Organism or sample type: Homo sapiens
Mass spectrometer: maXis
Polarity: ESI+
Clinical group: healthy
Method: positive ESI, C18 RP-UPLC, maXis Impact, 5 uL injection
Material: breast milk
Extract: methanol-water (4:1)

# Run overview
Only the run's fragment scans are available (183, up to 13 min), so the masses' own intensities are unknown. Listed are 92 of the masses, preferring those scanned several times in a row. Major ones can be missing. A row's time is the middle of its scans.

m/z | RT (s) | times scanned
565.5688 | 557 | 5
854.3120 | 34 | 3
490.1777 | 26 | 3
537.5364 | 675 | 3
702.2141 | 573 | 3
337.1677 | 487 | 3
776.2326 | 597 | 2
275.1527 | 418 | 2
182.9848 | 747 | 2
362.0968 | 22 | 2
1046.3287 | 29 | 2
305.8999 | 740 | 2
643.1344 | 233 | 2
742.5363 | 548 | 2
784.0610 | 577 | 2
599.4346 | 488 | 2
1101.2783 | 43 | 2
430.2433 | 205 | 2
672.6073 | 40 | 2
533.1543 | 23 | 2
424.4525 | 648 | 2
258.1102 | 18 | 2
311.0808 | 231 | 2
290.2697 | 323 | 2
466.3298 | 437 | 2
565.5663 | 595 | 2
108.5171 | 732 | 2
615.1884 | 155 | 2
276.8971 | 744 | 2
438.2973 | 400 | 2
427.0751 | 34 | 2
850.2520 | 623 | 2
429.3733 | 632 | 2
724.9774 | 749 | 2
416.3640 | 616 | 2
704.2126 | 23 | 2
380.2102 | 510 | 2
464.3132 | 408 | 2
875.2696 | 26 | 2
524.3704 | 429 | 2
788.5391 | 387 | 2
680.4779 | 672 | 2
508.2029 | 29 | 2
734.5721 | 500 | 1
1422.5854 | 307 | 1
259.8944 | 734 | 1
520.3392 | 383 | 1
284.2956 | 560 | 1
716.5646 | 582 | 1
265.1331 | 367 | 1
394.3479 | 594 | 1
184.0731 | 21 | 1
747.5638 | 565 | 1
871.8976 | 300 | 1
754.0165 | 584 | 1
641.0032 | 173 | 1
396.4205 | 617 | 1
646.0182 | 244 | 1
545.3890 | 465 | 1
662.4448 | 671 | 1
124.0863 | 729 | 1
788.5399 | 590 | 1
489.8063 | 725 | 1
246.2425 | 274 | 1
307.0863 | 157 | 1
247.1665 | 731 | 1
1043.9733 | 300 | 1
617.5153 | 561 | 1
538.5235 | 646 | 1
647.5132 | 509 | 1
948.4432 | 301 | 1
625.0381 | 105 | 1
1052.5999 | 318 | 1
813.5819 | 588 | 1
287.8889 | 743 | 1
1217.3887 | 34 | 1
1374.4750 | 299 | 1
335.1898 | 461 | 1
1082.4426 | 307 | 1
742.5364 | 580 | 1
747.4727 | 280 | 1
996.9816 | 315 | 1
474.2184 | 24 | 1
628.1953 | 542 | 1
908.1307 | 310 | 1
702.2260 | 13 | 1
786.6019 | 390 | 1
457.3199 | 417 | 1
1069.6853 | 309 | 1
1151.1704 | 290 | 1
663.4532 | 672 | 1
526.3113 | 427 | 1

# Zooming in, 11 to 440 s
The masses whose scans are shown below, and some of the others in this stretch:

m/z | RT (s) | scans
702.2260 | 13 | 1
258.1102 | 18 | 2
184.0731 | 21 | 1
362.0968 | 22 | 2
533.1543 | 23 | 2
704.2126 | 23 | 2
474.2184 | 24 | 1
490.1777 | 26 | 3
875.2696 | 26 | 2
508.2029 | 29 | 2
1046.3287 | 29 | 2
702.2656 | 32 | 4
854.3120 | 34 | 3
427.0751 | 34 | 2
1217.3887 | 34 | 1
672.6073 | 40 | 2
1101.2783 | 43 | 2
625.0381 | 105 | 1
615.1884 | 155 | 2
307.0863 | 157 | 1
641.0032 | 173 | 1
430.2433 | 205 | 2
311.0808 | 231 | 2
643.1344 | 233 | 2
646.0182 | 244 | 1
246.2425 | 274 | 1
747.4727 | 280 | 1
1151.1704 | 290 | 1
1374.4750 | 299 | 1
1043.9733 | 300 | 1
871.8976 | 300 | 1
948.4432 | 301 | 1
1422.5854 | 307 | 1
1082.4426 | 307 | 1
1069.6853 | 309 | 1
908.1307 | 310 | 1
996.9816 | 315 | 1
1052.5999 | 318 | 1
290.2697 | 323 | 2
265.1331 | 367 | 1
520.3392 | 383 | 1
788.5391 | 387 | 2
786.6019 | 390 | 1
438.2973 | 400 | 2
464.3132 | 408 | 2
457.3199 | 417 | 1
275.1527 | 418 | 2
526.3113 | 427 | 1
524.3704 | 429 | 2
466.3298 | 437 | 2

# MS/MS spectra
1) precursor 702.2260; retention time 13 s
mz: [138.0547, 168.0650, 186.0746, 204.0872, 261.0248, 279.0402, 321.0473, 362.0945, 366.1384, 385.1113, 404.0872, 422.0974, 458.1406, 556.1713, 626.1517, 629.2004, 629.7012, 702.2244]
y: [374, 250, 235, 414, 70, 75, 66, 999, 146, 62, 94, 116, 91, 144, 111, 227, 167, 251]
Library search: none. No confident formula.

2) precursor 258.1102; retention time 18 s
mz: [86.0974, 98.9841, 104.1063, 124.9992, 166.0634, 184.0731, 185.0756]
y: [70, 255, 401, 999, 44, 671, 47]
Level 2: Glycero-3-phosphocholine | C8H20NO6P | [M+H]+ | C[N+](C)(C)CCOP(=O)([O-])OCC(O)CO. Class: Glycerophospholipids.
Peaks:
- 184.0731 C5H15NO4P+ phosphocholine head group
- 166.0634 C5H13NO3P+ (*P(=O)([O-])OCC[N+](C)(C)C)
- 124.9992 C2H6O4P+ loss of C6H15NO2
- 104.1063 C5H14NO+ choline
- 98.9841 H4O4P+ loss of C8H17NO2

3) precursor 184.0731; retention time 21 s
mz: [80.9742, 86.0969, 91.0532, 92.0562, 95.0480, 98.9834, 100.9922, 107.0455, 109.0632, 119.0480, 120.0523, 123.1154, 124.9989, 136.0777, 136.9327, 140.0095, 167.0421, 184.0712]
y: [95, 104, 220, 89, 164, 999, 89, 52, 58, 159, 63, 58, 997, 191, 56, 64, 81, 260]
The ion is C5H15NO4P+. This scan alone may not settle the call.
Peaks:
- 184.0712 C5H15NO4P+ precursor
- 124.9989 C2H6O4P+ loss of C3H9N
- 98.9834 H4O4P+ loss of C5H11N
- 86.0969 C5H12N+ loss of H3PO4
- 80.9742 H2O3P+ loss of C5H13NO

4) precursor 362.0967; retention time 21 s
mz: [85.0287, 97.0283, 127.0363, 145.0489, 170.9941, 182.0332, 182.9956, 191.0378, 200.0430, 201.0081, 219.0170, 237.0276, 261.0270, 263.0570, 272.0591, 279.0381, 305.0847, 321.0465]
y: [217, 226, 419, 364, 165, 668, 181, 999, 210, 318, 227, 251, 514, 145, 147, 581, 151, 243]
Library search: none. No confident formula. Mass differences fit C6H10O5 to 200.0430, C6H12O6 to 182.0332. Low-mass fragments fit 85.0287 C4H5O2+.

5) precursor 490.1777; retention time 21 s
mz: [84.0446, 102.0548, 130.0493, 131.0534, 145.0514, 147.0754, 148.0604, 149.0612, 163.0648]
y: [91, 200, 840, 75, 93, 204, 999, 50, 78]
Likely magnesium adduct ion: MgC17H30N4O11+.

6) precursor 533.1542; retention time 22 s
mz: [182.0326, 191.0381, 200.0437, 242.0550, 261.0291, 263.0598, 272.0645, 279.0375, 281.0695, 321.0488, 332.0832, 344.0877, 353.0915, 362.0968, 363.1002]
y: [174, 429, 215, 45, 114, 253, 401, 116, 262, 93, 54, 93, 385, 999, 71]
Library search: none. Ranked ion formulas (unconfirmed): C20H29N4O11S+, score 0.16. Mass differences fit C6H12O6 to 353.0915.

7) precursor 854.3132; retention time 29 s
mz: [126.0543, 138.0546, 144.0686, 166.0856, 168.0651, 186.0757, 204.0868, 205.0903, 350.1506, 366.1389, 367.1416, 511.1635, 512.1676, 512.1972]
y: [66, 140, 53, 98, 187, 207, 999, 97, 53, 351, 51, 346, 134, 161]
Likely formula C32H55NO25 ([M+H]+, ion C32H56NO25+). Class: Organooxygen compounds. This scan alone may not settle the call.
Possible structures for C32H55NO25 [M+H]+ (probability):
- CC(=O)NC1C(OC2C(CO)OC(OC3C(CO)OC(O)C(O)C3O)C(O)C2O)OC(CO)C(OC2OC(CO)C(O)C(O)C2O)C1OC1OC(C)C(O)C(O)C1O: 5%
- Glycan LNFP III, CC(=O)NC1C(OC2C(O)C(CO)OC(OC3C(CO)OC(O)C(O)C3O)C2O)OC(CO)C(OC2OC(CO)C(O)C(O)C2O)C1OC1OC(C)C(O)C(O)C1O: 5%
- Glycan LNFP I, CC(=O)NC1C(OC2C(O)C(CO)OC(OC3C(CO)OC(O)C(O)C3O)C2O)OC(CO)C(O)C1OC1OC(CO)C(O)C(O)C1OC1OC(C)C(O)C(O)C1O: 4%
- Lacto-N-fucopentaose-2, CC(=O)NC1C(OC2C(O)C(CO)OC(OC(C(O)CO)C(O)C(O)C=O)C2O)OC(CO)C(OC2OC(C)C(O)C(O)C2O)C1OC1OC(CO)C(O)C(O)C1O: 4%
- CC(=O)NC1C(OC2C(O)C(CO)OC(OC3C(CO)OC(O)C(O)C3O)C2O)OC(CO)C(OC2OC(C)C(O)C(O)C2O)C1OC1OC(CO)C(O)C(O)C1O: 3%
- not listed: 79%
Peaks:
- 512.1972 C20H34NO14+
- 511.1635 C20H31O15+
- 366.1389 C14H24NO10+
- 204.0868 C8H14NO5+
- 186.0757 C8H12NO4+
- 168.0651 C8H10NO3+
- 166.0856 C9H12NO2+
- 138.0546 C7H8NO2+
- 126.0543 C6H8NO2+

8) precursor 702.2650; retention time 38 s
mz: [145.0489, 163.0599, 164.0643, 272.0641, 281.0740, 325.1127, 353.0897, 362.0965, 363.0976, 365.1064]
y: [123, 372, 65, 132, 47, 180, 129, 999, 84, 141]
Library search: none. No confident formula.

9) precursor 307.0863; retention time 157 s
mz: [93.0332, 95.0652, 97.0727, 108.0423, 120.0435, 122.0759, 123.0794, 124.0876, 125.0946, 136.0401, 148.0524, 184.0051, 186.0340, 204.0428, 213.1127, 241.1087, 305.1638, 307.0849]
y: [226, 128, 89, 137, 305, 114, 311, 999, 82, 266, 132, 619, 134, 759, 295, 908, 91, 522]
[M+H]+ of C13H14N4O3S, probably Cc1cc(C)nc(NS(=O)(=O)c2ccc(NC=O)cc2)n1. Class: Benzene and substituted derivatives.
Possible structures for C13H14N4O3S [M+H]+ (probability):
- Cc1cc(C)nc(NS(=O)(=O)c2ccc(NC=O)cc2)n1: 71%
- not listed: 29%
Peaks:
- 307.0849 C13H15N4O3S+ precursor
- 241.1087 C13H13N4O+ loss of H2O2S
- 213.1127 C12H13N4+ loss of CH2O3S
- 186.0340 C6H8N3O2S+ (*S(=O)(=O)Nc1nc(C)cc(C)n1)
- 184.0051 C5H4N4O2S+•
- 148.0524 C9H8O2+•
- 136.0401 C7H6NO2+ loss of C6H9N3OS
- 124.0876 C6H10N3+ (*Nc1nc(C)cc(C)n1)
- 123.0794 C6H9N3+•
- 120.0435 C7H6NO+ (*c1ccc(NC=O)cc1)
- 108.0423 C4H4N4+•
- 93.0332 C6H5O+

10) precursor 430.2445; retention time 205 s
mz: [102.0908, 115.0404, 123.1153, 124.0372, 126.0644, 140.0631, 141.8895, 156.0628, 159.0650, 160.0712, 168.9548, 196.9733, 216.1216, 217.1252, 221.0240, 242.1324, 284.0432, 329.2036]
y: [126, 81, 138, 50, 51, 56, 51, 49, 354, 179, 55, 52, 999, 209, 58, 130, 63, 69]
Tentative composition C21H36NO8+. This scan alone may not settle the call.

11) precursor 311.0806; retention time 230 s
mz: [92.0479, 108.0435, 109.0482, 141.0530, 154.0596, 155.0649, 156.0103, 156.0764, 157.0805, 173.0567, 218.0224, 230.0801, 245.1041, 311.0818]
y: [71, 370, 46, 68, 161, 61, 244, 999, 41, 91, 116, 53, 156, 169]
[M+H]+ of C12H14N4O4S, probably Sulfadimethoxine, COc1cc(NS(=O)(=O)c2ccc(N)cc2)nc(OC)n1. Class: Benzene and substituted derivatives.
Possible structures for C12H14N4O4S [M+H]+ (probability):
- Sulfadimethoxine, COc1cc(NS(=O)(=O)c2ccc(N)cc2)nc(OC)n1: 77%
- sulphamoprine, COc1cc(OC)nc(NS(=O)(=O)c2ccc(N)cc2)n1: 9%
- Sulfadoxine, COc1ncnc(NS(=O)(=O)c2ccc(N)cc2)c1OC: 5%
- not listed: 9%
Peaks:
- 311.0818 C12H15N4O4S+ precursor
- 245.1041 C12H13N4O2+ loss of H2O2S
- 218.0224 C6H8N3O4S+ (*S(=O)(=O)Nc1cc(OC)nc(OC)n1)
- 156.0764 C6H10N3O2+ (*Nc1cc(OC)nc(OC)n1)
- 156.0103 C4H4N4OS+•
- 108.0435 C6H6NO+

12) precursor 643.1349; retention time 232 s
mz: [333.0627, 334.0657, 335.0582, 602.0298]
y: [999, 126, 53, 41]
Appears at about the same time as scan 11, and together they fit one molecule, C12H14N4O4S, as [M+H]+ there and [2M+Na]+ here. The ion is then C24H28N8NaO8S2+.

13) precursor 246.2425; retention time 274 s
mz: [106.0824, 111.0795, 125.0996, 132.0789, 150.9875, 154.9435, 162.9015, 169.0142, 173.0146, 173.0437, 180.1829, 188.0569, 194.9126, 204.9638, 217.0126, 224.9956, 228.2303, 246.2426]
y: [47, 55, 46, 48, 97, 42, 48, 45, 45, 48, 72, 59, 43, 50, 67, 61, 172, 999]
Tentative composition C14H32NO2+. This scan alone may not settle the call.

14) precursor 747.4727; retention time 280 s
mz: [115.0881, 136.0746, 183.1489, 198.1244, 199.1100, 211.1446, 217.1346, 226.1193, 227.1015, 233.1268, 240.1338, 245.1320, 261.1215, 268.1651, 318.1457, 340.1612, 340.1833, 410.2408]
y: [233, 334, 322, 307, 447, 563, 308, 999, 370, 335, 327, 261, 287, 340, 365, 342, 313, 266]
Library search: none. No confident formula.

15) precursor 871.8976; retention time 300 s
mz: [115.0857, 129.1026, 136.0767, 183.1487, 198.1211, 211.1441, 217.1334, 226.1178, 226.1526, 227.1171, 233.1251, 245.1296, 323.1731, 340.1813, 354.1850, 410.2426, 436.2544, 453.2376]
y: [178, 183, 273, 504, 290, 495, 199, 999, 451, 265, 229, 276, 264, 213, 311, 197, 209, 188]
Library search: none. No confident formula. Low-mass fragments fit 129.1026 C6H13N2O+.

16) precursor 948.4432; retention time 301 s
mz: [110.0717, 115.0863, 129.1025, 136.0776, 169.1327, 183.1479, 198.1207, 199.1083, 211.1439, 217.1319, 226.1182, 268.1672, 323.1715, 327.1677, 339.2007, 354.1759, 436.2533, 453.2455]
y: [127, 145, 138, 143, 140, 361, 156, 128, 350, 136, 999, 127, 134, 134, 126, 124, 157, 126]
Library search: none. No confident formula. Low-mass fragments fit 129.1025 C6H13N2O+, 115.0863 C5H11N2O+.

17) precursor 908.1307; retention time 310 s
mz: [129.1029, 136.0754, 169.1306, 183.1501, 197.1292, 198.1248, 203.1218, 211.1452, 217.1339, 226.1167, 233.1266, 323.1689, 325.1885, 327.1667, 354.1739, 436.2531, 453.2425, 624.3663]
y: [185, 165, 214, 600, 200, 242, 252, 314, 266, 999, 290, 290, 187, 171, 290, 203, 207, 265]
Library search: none. No confident formula. Low-mass fragments fit 129.1029 C6H13N2O+.

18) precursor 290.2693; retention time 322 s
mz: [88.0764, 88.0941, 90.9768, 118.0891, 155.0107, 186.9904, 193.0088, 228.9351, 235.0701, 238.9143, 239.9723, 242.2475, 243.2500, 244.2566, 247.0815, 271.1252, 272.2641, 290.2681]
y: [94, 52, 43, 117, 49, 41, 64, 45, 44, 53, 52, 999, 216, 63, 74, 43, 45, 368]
Tentative composition C16H36NO3+. This scan alone may not settle the call.
Peaks:
- 290.2681 C16H36NO3+ precursor
- 242.2475 C15H32NO+ loss of CH4O2
- 88.0764 C4H10NO+

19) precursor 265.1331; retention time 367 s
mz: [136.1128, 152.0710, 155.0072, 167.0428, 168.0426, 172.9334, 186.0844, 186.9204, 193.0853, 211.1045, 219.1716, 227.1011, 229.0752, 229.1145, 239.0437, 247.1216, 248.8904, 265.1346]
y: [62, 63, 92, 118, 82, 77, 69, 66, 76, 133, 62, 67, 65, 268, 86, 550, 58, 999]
Tentative composition C17H17N2O+. This scan alone may not settle the call.

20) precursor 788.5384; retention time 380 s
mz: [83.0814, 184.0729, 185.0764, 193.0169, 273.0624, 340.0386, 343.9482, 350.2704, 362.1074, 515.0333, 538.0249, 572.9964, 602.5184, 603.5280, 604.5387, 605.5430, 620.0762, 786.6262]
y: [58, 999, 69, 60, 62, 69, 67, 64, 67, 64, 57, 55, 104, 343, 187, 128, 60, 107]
The ion is C42H79NO10P+. This scan alone may not settle the call.
Peaks:
- 350.2704 C21H36NO3+
- 184.0729 C5H15NO4P+

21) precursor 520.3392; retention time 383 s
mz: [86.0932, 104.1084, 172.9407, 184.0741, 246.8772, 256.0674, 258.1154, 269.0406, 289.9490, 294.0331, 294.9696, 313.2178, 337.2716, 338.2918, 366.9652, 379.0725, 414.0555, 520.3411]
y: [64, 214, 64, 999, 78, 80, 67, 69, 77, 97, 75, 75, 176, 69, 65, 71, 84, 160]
Likely formula C26H50NO7P ([M+H]+, ion C26H51NO7P+).
Peaks:
- 520.3411 C26H51NO7P+ precursor
- 184.0741 C5H15NO4P+

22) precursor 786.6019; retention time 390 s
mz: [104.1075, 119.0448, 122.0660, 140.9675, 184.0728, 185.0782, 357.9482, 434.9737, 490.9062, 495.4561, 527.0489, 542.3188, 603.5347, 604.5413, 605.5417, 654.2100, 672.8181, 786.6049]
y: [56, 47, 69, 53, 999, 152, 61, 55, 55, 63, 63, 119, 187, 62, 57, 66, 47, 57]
Fragments are those of a phosphatidylcholine. Mass fits PC 36:2, C44H84NO8P, as [M+H]+.
Peaks:
- 786.6049 C44H85NO8P+ precursor
- 604.5413 C35H75NO4P+ loss of C9H10O4
- 603.5347 C39H71O4+ loss of C5H14NO4P
- 184.0728 C5H15NO4P+
- 104.1075 C5H14NO+

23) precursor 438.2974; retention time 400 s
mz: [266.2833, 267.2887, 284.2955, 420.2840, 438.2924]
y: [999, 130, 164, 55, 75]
Tentatively the lipid LPE O-16:1 (C21H44NO6P, [M+H]+). This scan alone may not settle the call.
Peaks:
- 284.2955 C18H38NO+ loss of C3H7O5P
- 266.2833 C18H36N+ loss of C3H9O6P

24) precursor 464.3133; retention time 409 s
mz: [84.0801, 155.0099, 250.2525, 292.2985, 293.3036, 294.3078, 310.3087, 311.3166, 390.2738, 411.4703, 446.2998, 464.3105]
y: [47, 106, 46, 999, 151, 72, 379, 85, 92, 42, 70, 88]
Likely formula C23H46NO6P ([M+H]+, ion C23H47NO6P+). Class: Glycerophospholipids. This scan alone may not settle the call.
Peaks:
- 464.3105 C23H47NO6P+ precursor
- 292.2985 C20H38N+ loss of C3H9O6P
- 250.2525 C17H32N+
- 155.0099 C3H8O5P+
- 84.0801 C5H10N+

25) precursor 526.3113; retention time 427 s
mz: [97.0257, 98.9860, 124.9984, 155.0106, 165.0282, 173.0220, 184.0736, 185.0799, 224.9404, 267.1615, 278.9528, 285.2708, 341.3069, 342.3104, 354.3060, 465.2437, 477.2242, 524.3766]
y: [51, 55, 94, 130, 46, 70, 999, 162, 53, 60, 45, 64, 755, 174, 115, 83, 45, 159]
The ion is C24H49NO9P+. This scan alone may not settle the call.

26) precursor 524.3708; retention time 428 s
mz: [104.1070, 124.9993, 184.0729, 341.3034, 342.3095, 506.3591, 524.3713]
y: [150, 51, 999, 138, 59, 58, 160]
Lipid: LPC 18:0 (C26H54NO7P, [M+H]+).
Peaks:
- 524.3713 C26H55NO7P+ precursor
- 506.3591 C26H53NO6P+ loss of H2O
- 341.3034 C21H41O3+ loss of C5H14NO4P
- 184.0729 C5H15NO4P+
- 124.9993 C2H6O4P+
- 104.1070 C5H14NO+

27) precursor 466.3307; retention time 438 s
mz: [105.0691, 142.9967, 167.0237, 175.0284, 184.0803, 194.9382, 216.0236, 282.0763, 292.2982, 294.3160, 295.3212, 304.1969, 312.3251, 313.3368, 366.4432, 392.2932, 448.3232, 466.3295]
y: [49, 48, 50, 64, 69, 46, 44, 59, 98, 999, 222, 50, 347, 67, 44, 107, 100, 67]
Likely the lipid LPE O-18:1 (C23H48NO6P, [M+H]+).
Peaks:
- 466.3295 C23H49NO6P+ precursor
- 392.2932 C20H43NO4P+ loss of C3H6O2
- 312.3251 C20H42NO+ loss of C3H7O5P
- 294.3160 C20H40N+ loss of C3H9O6P
- 105.0691 C8H9+

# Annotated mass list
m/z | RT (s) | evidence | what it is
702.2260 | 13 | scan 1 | unknown
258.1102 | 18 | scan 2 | putatively Glycero-3-phosphocholine, C8H20NO6P [M+H]+
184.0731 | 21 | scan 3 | probably C5H15NO4P+
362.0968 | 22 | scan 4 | unknown
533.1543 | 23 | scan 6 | unknown
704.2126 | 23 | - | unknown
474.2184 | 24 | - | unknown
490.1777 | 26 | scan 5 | probably a magnesium adduct ion
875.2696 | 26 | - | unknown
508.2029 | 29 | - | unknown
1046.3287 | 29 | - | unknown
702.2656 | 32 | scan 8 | unknown
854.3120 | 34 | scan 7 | probably C32H55NO25 [M+H]+
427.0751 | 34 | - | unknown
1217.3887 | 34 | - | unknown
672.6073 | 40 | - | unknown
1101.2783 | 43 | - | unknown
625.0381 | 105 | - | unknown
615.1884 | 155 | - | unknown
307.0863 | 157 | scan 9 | likely Cc1cc(C)nc(NS(=O)(=O)c2ccc(NC=O)cc2)n1, C13H14N4O3S [M+H]+
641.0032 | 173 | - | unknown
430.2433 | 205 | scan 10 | tentatively C21H36NO8+
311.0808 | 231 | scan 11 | likely Sulfadimethoxine, C12H14N4O4S [M+H]+, often an added standard
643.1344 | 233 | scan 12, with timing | probably [2M+Na]+ of the molecule that gives 311.0808 (likely Sulfadimethoxine), often an added standard
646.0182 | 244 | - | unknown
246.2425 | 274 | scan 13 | tentatively C14H32NO2+
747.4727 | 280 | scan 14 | unknown
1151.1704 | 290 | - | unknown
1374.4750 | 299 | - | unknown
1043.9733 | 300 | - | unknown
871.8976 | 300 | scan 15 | unknown
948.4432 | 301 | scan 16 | unknown
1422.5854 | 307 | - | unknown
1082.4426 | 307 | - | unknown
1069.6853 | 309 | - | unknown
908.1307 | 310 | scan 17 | unknown
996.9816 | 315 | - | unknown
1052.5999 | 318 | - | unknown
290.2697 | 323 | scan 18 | tentatively C16H36NO3+
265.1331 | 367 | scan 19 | tentatively C17H17N2O+
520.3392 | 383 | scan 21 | probably C26H50NO7P [M+H]+
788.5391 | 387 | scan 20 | probably C42H79NO10P+
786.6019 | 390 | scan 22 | PC 36:2, C44H84NO8P [M+H]+
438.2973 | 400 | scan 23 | tentatively LPE O-16:1, C21H44NO6P [M+H]+
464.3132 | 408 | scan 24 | probably C23H46NO6P [M+H]+
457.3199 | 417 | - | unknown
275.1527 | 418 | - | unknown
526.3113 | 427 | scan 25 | probably C24H49NO9P+
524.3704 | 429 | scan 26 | LPC 18:0, C26H54NO7P [M+H]+
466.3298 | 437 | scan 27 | likely LPE O-18:1, C23H48NO6P [M+H]+

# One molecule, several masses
- At 231 s, 2 masses probably come from one molecule, likely Sulfadimethoxine (C12H14N4O4S), often an added standard: 311.0808 [M+H]+ and 643.1344 [2M+Na]+.